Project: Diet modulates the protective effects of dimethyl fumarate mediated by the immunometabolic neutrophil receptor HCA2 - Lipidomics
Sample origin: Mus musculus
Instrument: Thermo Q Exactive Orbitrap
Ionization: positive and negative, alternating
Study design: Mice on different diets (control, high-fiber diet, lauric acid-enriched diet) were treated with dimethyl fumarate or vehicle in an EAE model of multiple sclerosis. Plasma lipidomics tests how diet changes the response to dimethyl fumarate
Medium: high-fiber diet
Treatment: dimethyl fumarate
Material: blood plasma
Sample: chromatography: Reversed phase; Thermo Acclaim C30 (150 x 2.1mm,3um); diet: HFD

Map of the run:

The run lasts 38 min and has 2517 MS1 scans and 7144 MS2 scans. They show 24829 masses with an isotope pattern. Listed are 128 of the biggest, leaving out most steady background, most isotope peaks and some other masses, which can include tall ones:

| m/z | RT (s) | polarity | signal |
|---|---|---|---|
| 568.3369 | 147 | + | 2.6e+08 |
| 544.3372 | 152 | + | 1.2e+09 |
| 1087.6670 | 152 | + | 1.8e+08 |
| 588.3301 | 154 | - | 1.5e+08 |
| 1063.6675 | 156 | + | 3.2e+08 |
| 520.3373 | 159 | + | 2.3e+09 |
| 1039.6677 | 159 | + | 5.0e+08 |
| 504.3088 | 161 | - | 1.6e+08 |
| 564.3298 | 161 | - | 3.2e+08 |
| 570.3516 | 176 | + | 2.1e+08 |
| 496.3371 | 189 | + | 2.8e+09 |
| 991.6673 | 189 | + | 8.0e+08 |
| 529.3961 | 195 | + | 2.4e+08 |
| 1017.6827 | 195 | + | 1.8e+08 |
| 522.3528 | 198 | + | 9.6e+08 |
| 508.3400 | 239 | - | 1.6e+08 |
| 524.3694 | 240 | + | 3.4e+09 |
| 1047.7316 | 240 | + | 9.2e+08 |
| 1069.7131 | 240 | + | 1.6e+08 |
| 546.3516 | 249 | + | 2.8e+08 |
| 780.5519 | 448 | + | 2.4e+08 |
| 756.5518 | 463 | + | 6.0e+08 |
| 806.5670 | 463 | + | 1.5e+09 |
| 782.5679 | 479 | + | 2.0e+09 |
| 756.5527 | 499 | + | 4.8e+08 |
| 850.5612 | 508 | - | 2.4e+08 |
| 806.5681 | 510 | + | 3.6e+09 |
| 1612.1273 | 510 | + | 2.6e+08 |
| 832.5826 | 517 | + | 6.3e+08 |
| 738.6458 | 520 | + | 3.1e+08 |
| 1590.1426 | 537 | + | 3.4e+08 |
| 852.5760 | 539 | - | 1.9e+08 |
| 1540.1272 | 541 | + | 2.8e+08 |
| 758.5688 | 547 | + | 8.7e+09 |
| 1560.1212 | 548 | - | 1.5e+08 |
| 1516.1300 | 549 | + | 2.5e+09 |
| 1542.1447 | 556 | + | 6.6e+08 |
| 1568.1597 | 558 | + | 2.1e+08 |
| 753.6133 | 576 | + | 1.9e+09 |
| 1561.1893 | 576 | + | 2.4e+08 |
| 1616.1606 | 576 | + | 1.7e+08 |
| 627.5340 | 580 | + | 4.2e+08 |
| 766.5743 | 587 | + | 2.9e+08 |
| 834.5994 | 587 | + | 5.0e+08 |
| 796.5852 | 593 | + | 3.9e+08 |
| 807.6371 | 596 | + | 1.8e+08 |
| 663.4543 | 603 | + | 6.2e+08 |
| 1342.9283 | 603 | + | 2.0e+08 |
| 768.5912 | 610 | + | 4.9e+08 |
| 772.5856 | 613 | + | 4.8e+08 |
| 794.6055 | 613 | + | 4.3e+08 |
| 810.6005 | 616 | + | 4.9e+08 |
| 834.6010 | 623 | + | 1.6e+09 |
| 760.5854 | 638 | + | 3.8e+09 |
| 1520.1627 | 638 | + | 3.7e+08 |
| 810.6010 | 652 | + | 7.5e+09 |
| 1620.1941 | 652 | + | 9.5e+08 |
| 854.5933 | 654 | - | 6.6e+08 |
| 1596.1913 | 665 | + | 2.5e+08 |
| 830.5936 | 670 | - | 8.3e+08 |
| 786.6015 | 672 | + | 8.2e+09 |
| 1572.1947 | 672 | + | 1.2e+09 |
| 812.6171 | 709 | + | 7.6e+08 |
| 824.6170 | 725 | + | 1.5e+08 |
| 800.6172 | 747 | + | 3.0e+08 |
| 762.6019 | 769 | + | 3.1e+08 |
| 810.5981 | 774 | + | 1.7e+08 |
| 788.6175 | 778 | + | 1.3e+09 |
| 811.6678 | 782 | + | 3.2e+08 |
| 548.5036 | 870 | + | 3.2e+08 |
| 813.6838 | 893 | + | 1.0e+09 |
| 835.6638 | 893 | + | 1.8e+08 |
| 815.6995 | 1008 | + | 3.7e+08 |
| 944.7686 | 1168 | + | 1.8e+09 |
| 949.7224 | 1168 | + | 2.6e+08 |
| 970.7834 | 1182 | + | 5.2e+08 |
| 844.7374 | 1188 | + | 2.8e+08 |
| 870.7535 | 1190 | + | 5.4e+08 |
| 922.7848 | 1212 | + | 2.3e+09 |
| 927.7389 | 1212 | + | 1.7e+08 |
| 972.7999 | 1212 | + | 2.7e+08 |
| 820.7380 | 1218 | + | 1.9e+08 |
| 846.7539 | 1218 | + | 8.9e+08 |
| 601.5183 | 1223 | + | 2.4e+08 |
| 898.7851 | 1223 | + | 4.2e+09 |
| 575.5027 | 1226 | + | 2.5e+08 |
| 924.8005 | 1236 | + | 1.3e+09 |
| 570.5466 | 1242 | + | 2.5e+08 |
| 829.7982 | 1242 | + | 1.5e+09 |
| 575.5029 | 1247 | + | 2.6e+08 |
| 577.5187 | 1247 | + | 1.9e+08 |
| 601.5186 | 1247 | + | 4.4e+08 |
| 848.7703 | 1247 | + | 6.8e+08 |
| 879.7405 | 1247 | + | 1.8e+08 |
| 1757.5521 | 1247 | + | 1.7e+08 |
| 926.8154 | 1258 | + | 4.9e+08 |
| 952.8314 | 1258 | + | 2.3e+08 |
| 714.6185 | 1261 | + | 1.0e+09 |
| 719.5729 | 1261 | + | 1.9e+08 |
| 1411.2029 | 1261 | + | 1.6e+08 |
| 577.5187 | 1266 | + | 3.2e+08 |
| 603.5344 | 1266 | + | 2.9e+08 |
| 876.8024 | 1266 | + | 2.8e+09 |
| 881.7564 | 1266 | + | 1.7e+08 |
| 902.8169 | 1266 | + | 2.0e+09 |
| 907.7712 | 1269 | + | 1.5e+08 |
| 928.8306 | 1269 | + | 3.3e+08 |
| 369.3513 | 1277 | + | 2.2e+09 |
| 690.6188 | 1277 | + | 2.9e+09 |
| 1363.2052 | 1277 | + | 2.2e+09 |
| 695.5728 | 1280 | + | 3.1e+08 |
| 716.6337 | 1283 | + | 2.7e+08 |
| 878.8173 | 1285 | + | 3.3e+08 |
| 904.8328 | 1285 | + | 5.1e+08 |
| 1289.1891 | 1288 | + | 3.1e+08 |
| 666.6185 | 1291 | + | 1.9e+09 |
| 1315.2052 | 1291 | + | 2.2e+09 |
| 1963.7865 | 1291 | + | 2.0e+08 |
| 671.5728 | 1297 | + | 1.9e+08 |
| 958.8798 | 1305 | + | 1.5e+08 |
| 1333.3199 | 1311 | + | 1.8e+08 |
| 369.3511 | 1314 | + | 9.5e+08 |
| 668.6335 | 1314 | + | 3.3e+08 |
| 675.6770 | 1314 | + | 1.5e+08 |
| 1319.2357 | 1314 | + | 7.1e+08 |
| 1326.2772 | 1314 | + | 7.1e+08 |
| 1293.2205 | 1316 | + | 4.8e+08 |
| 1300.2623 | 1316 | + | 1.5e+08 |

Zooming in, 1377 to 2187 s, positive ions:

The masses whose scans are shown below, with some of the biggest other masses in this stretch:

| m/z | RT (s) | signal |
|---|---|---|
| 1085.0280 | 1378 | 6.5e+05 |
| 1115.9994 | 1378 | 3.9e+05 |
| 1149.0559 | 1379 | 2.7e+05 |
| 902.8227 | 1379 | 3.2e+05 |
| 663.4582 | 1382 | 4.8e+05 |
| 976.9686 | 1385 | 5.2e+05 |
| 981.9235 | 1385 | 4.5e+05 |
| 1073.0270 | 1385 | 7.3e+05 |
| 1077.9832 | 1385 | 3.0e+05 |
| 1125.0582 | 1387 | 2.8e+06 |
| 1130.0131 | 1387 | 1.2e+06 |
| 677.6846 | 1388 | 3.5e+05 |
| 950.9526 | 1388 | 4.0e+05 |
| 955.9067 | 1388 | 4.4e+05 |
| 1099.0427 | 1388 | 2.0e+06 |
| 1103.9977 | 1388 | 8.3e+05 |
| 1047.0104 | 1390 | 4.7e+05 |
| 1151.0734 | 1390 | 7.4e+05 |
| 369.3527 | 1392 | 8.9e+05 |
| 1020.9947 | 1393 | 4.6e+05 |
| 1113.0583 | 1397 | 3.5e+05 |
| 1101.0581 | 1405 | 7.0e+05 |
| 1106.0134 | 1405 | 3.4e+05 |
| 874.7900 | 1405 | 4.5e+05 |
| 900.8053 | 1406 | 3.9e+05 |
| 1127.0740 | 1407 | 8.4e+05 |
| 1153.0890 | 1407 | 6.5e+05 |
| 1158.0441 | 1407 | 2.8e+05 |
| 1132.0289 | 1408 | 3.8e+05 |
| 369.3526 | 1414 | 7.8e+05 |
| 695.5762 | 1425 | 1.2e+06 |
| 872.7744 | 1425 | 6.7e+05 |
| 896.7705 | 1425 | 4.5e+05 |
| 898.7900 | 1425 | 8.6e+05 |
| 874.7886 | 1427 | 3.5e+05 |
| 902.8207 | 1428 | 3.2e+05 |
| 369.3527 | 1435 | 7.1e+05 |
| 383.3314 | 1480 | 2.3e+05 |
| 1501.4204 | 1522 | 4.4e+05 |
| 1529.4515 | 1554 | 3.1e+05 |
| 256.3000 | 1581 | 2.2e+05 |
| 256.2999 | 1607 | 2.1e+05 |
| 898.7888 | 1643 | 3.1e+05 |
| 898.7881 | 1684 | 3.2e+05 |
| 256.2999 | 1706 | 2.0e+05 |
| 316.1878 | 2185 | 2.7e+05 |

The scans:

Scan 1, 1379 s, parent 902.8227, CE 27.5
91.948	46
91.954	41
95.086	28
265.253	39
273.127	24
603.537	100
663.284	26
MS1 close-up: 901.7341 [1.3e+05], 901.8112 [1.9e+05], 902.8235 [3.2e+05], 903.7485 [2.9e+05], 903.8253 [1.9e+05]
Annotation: C57H108NO6+; most likely C57H104O6 as [M+NH4]+. No structure assigned. Confidence 0.88. Class: Glycerolipids. A better scan would help confirm this.
Peak formulas, by exact mass:
603.537 C39H71O4+
265.253 C18H33O+
95.086 C7H11+

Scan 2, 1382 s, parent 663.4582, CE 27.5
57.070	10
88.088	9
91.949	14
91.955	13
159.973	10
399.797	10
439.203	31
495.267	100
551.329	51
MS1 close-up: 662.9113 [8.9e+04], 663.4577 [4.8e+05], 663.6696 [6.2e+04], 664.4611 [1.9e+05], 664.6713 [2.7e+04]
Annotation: [M+H]+ of C42H63O4P; probably Tris(2,4-di-tert-butylphenyl)phosphate, CC(C)(C)c1ccc(OP(=O)(Oc2ccc(C(C)(C)C)cc2C(C)(C)C)Oc2ccc(C(C)(C)C)cc2C(C)(C)C)c(C(C)(C)C)c1 or a near isomer. Confidence 0.85.
Structure candidates for C42H63O4P [M+H]+, most likely first:
Tris(2,4-di-tert-butylphenyl)phosphate, CC(C)(C)c1ccc(OP(=O)(Oc2ccc(C(C)(C)C)cc2C(C)(C)C)Oc2ccc(C(C)(C)C)cc2C(C)(C)C)c(C(C)(C)C)c1 (0.37)
tris(3,5-ditert-butylphenyl) phosphate, CC(C)(C)c1cc(OP(=O)(Oc2cc(C(C)(C)C)cc(C(C)(C)C)c2)Oc2cc(C(C)(C)C)cc(C(C)(C)C)c2)cc(C(C)(C)C)c1 (0.04)
none of these (0.59)
Peak formulas, by exact mass:
551.329 C34H48O4P+
495.267 C30H40O4P+
439.203 C26H32O4P+
57.070 C4H9+

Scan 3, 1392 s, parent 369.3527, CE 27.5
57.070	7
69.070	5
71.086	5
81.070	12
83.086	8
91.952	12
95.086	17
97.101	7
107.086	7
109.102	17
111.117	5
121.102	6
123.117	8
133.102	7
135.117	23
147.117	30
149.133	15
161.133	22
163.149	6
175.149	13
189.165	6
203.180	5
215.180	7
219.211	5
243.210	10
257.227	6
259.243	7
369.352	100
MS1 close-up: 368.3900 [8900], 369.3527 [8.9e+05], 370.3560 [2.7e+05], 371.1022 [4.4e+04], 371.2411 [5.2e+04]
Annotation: Ion formula C27H45+; adduct and structure open. Confidence 1.00. Class: Steroids and steroid derivatives.
Peak formulas, by exact mass:
369.352 C27H45+ precursor
259.243 C19H31+
257.227 C19H29+
243.210 C18H27+
219.211 C16H27+
215.180 C16H23+
203.180 C15H23+
189.165 C14H21+
175.149 C13H19+
163.149 C12H19+
161.133 C12H17+
149.133 C11H17+
147.117 C11H15+
135.117 C10H15+
133.102 C10H13+
123.117 C9H15+
121.102 C9H13+
111.117 C8H15+
109.102 C8H13+
107.086 C8H11+
97.101 C7H13+
95.086 C7H11+
83.086 C6H11+
81.070 C6H9+
71.086 C5H11+
69.070 C5H9+
57.070 C4H9+

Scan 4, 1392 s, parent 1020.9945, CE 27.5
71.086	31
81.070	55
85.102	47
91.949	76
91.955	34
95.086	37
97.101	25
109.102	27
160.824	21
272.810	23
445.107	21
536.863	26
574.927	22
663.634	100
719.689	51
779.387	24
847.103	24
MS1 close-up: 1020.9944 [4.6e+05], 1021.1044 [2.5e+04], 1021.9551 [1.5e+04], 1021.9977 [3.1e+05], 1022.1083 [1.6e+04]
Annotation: Lipid: TG 62:0 (C65H126O6, [M+NH4]+). Sum composition; the individual chains are not resolved.
Peak formulas, by exact mass:
719.689 C47H91O4+
663.634 C43H83O4+
109.102 C8H13+
97.101 C7H13+
95.086 C7H11+
85.102 C6H13+
81.070 C6H9+
71.086 C5H11+

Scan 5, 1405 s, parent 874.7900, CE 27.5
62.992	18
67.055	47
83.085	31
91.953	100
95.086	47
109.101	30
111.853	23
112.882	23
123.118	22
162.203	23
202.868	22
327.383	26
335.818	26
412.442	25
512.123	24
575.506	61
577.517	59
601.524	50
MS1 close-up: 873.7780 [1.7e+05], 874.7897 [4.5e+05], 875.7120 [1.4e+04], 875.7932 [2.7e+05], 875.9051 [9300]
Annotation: Lipid: TG 52:3 (C55H100O6, [M+NH4]+). Only the total of carbons and double bonds is known.
Peak formulas, by exact mass:
601.524 C39H69O4+
577.517 C37H69O4+
575.506 C37H67O4+
123.118 C9H15+
109.101 C8H13+
95.086 C7H11+
83.085 C6H11+
67.055 C5H7+

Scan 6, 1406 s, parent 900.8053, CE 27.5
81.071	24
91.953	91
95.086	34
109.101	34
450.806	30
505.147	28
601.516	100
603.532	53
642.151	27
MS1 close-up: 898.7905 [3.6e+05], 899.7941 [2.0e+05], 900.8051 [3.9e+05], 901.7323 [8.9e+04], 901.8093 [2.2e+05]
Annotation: Level 3: TG 54:4 | C57H102O6 | [M+NH4]+. Sum composition; the individual chains are not resolved.
Peak formulas, by exact mass:
603.532 C39H71O4+
601.516 C39H69O4+
109.101 C8H13+
95.086 C7H11+
81.071 C6H9+

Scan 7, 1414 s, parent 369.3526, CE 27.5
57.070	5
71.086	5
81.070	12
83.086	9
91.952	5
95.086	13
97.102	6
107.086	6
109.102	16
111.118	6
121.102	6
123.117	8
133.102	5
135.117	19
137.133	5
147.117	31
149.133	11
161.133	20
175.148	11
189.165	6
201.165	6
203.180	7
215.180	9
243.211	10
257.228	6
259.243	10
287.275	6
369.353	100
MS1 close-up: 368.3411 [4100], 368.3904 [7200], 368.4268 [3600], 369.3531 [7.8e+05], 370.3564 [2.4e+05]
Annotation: Ion formula C27H45+; adduct and structure open. Confidence 1.00. Class: Steroids and steroid derivatives.
Peak formulas, by exact mass:
369.353 C27H45+ precursor
287.275 C21H35+ loss of C6H10
259.243 C19H31+
257.228 C19H29+
243.211 C18H27+
215.180 C16H23+
203.180 C15H23+
201.165 C15H21+
189.165 C14H21+
175.148 C13H19+
161.133 C12H17+
149.133 C11H17+
147.117 C11H15+
137.133 C10H17+
135.117 C10H15+
133.102 C10H13+
123.117 C9H15+
121.102 C9H13+
111.118 C8H15+
109.102 C8H13+
107.086 C8H11+
97.102 C7H13+
95.086 C7H11+
83.086 C6H11+
81.070 C6H9+
71.086 C5H11+
57.070 C4H9+

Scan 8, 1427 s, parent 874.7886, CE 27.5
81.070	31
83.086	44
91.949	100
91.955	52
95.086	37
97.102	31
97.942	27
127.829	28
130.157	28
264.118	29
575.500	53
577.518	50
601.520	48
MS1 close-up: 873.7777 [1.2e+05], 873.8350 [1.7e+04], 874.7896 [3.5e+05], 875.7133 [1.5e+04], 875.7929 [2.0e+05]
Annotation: Lipid: TG 52:3 (C55H100O6, [M+NH4]+). Only the total of carbons and double bonds is known.
Peak formulas, by exact mass:
601.520 C39H69O4+
577.518 C37H69O4+
575.500 C37H67O4+
97.102 C7H13+
95.086 C7H11+
83.086 C6H11+
81.070 C6H9+

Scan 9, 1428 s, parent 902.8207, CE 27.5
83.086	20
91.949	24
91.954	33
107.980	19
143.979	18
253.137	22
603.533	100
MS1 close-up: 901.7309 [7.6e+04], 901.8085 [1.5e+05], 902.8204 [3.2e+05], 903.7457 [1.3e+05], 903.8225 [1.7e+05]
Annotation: Level 3: TG 54:3 | C57H104O6 | [M+NH4]+. Only the total of carbons and double bonds is known.
Peak formulas, by exact mass:
603.533 C39H71O4+
83.086 C6H11+

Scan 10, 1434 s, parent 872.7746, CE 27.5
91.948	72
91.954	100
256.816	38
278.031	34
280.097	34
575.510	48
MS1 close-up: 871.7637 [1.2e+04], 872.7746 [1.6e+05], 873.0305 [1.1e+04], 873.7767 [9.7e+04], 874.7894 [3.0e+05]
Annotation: Best ion formula, uncertain: C55H102NO6+. A better scan would help confirm this. Some main peaks are unassigned, so the spectrum may be mixed.

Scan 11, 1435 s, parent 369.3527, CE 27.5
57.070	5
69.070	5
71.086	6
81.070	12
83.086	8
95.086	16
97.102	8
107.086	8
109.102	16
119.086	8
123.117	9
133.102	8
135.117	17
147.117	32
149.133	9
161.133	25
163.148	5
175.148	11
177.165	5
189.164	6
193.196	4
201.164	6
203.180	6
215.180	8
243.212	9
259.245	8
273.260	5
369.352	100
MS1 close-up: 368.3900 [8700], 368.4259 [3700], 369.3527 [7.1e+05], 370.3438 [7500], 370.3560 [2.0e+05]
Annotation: Ion formula C27H45+; adduct and structure open. Confidence 1.00. Class: Steroids and steroid derivatives.
Peak formulas, by exact mass:
369.352 C27H45+ precursor
273.260 C20H33+ loss of C7H12
259.245 C19H31+
243.212 C18H27+
215.180 C16H23+
203.180 C15H23+
201.164 C15H21+
193.196 C14H25+
189.164 C14H21+
177.165 C13H21+
175.148 C13H19+
163.148 C12H19+
161.133 C12H17+
149.133 C11H17+
147.117 C11H15+
135.117 C10H15+
133.102 C10H13+
123.117 C9H15+
119.086 C9H11+
109.102 C8H13+
107.086 C8H11+
97.102 C7H13+
95.086 C7H11+
83.086 C6H11+
81.070 C6H9+
71.086 C5H11+
69.070 C5H9+
57.070 C4H9+

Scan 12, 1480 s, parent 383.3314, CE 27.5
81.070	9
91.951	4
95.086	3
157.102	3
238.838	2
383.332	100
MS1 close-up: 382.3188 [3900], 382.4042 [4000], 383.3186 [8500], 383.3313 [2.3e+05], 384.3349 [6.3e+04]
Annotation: Ion formula C27H43O+; adduct and structure open. Confidence 0.94. Class: Steroids and steroid derivatives.
Peak formulas, by exact mass:
383.332 C27H43O+ precursor
157.102 C12H13+
95.086 C7H11+
81.070 C6H9+

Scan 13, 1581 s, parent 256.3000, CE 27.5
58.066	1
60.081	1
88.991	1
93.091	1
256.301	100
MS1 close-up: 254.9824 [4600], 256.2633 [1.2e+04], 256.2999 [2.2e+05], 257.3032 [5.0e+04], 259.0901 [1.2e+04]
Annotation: Ion formula C17H38N+; adduct and structure open. Confidence 0.95. Class: Organonitrogen compounds.
Structure candidates for C17H38N [M]+, most likely first:
Trimethyltetradecylammonium, CCCCCCCCCCCCCC[N+](C)(C)C (0.42)
trimethyl(tetradecan-5-yl)azanium, CCCCCCCCCC(CCCC)[N+](C)(C)C (0.05)
trimethyl(tetradecan-7-yl)azanium, CCCCCCCC(CCCCCC)[N+](C)(C)C (0.04)
none of these (0.49)
Peak formulas, by exact mass:
256.301 C17H38N+ precursor
60.081 C3H10N+
58.066 C3H8N+

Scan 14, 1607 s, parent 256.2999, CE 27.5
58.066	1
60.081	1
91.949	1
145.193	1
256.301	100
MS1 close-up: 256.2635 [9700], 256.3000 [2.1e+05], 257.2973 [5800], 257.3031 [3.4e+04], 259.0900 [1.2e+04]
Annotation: Trimethyltetradecylammonium, CCCCCCCCCCCCCC[N+](C)(C)C or a close isomer (C17H38N, [M]+). Confidence 0.92. Class: Organonitrogen compounds.
Peak formulas, by exact mass:
256.301 C17H38N+ precursor
60.081 C3H10N+
58.066 C3H8N+

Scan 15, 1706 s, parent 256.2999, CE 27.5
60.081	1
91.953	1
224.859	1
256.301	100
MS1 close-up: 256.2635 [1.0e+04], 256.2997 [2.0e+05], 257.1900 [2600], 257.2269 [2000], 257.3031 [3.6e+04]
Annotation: Ion formula C17H38N+; adduct and structure open. Confidence 1.00. Class: Organonitrogen compounds.
Peak formulas, by exact mass:
256.301 C17H38N+ precursor
60.081 C3H10N+

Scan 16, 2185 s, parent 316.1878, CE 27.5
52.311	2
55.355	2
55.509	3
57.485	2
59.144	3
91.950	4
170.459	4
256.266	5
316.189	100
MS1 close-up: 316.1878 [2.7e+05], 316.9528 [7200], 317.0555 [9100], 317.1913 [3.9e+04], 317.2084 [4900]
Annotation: Best ion formula, uncertain: C17H27NNaO3+. A better scan would help confirm this.

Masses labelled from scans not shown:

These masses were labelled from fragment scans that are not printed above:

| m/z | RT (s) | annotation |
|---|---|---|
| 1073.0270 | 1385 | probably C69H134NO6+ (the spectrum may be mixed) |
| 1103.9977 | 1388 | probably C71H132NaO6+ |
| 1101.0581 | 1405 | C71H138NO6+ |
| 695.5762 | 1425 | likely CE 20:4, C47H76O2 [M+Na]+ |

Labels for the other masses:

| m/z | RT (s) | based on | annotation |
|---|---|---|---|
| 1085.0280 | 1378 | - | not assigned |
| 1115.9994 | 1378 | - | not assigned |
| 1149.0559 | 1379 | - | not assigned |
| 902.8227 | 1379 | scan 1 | probably C57H104O6 [M+NH4]+ |
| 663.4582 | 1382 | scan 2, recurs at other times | likely Tris(2,4-di-tert-butylphenyl)phosphate or an isomer, C42H63O4P [M+H]+, usually a lab contaminant (perhaps background, or a peak's tail) |
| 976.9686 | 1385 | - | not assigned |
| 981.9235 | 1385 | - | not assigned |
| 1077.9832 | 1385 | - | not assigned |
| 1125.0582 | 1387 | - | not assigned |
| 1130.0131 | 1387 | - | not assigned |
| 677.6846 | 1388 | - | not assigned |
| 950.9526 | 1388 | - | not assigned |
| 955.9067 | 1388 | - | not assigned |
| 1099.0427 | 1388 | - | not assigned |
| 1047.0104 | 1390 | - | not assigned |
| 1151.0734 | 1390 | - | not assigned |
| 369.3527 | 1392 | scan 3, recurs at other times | C27H45+ (perhaps background, or a peak's tail) |
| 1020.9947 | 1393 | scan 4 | TG 62:0, C65H126O6 [M+NH4]+ |
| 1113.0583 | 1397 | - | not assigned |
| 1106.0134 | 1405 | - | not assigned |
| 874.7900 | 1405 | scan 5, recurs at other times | TG 52:3, C55H100O6 [M+NH4]+ (perhaps background, or a peak's tail) |
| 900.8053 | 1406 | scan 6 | TG 54:4, C57H102O6 [M+NH4]+ |
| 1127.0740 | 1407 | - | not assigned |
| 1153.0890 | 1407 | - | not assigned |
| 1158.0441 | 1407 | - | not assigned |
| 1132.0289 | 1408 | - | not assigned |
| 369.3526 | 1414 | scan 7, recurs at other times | C27H45+ (perhaps background, or a peak's tail) |
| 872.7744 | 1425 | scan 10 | tentatively C55H102NO6+ (the spectrum may be mixed) |
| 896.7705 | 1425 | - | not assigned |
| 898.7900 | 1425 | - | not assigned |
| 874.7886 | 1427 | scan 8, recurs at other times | TG 52:3, C55H100O6 [M+NH4]+ (perhaps background, or a peak's tail) |
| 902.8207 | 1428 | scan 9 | TG 54:3, C57H104O6 [M+NH4]+ |
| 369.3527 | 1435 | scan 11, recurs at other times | C27H45+ (perhaps background, or a peak's tail) |
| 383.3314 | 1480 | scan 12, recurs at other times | C27H43O+ (perhaps background, or a peak's tail) |
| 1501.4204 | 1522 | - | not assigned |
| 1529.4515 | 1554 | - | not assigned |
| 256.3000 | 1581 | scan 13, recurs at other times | C17H38N+ (perhaps background, or a peak's tail) |
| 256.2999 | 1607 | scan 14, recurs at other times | Trimethyltetradecylammonium or an isomer, C17H38N [M]+, usually a lab contaminant (perhaps background, or a peak's tail) |
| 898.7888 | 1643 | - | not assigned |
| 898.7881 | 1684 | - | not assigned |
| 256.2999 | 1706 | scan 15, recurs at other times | C17H38N+ (perhaps background, or a peak's tail) |
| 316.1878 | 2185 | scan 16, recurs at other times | tentatively C17H27NNaO3+ (perhaps background, or a peak's tail) |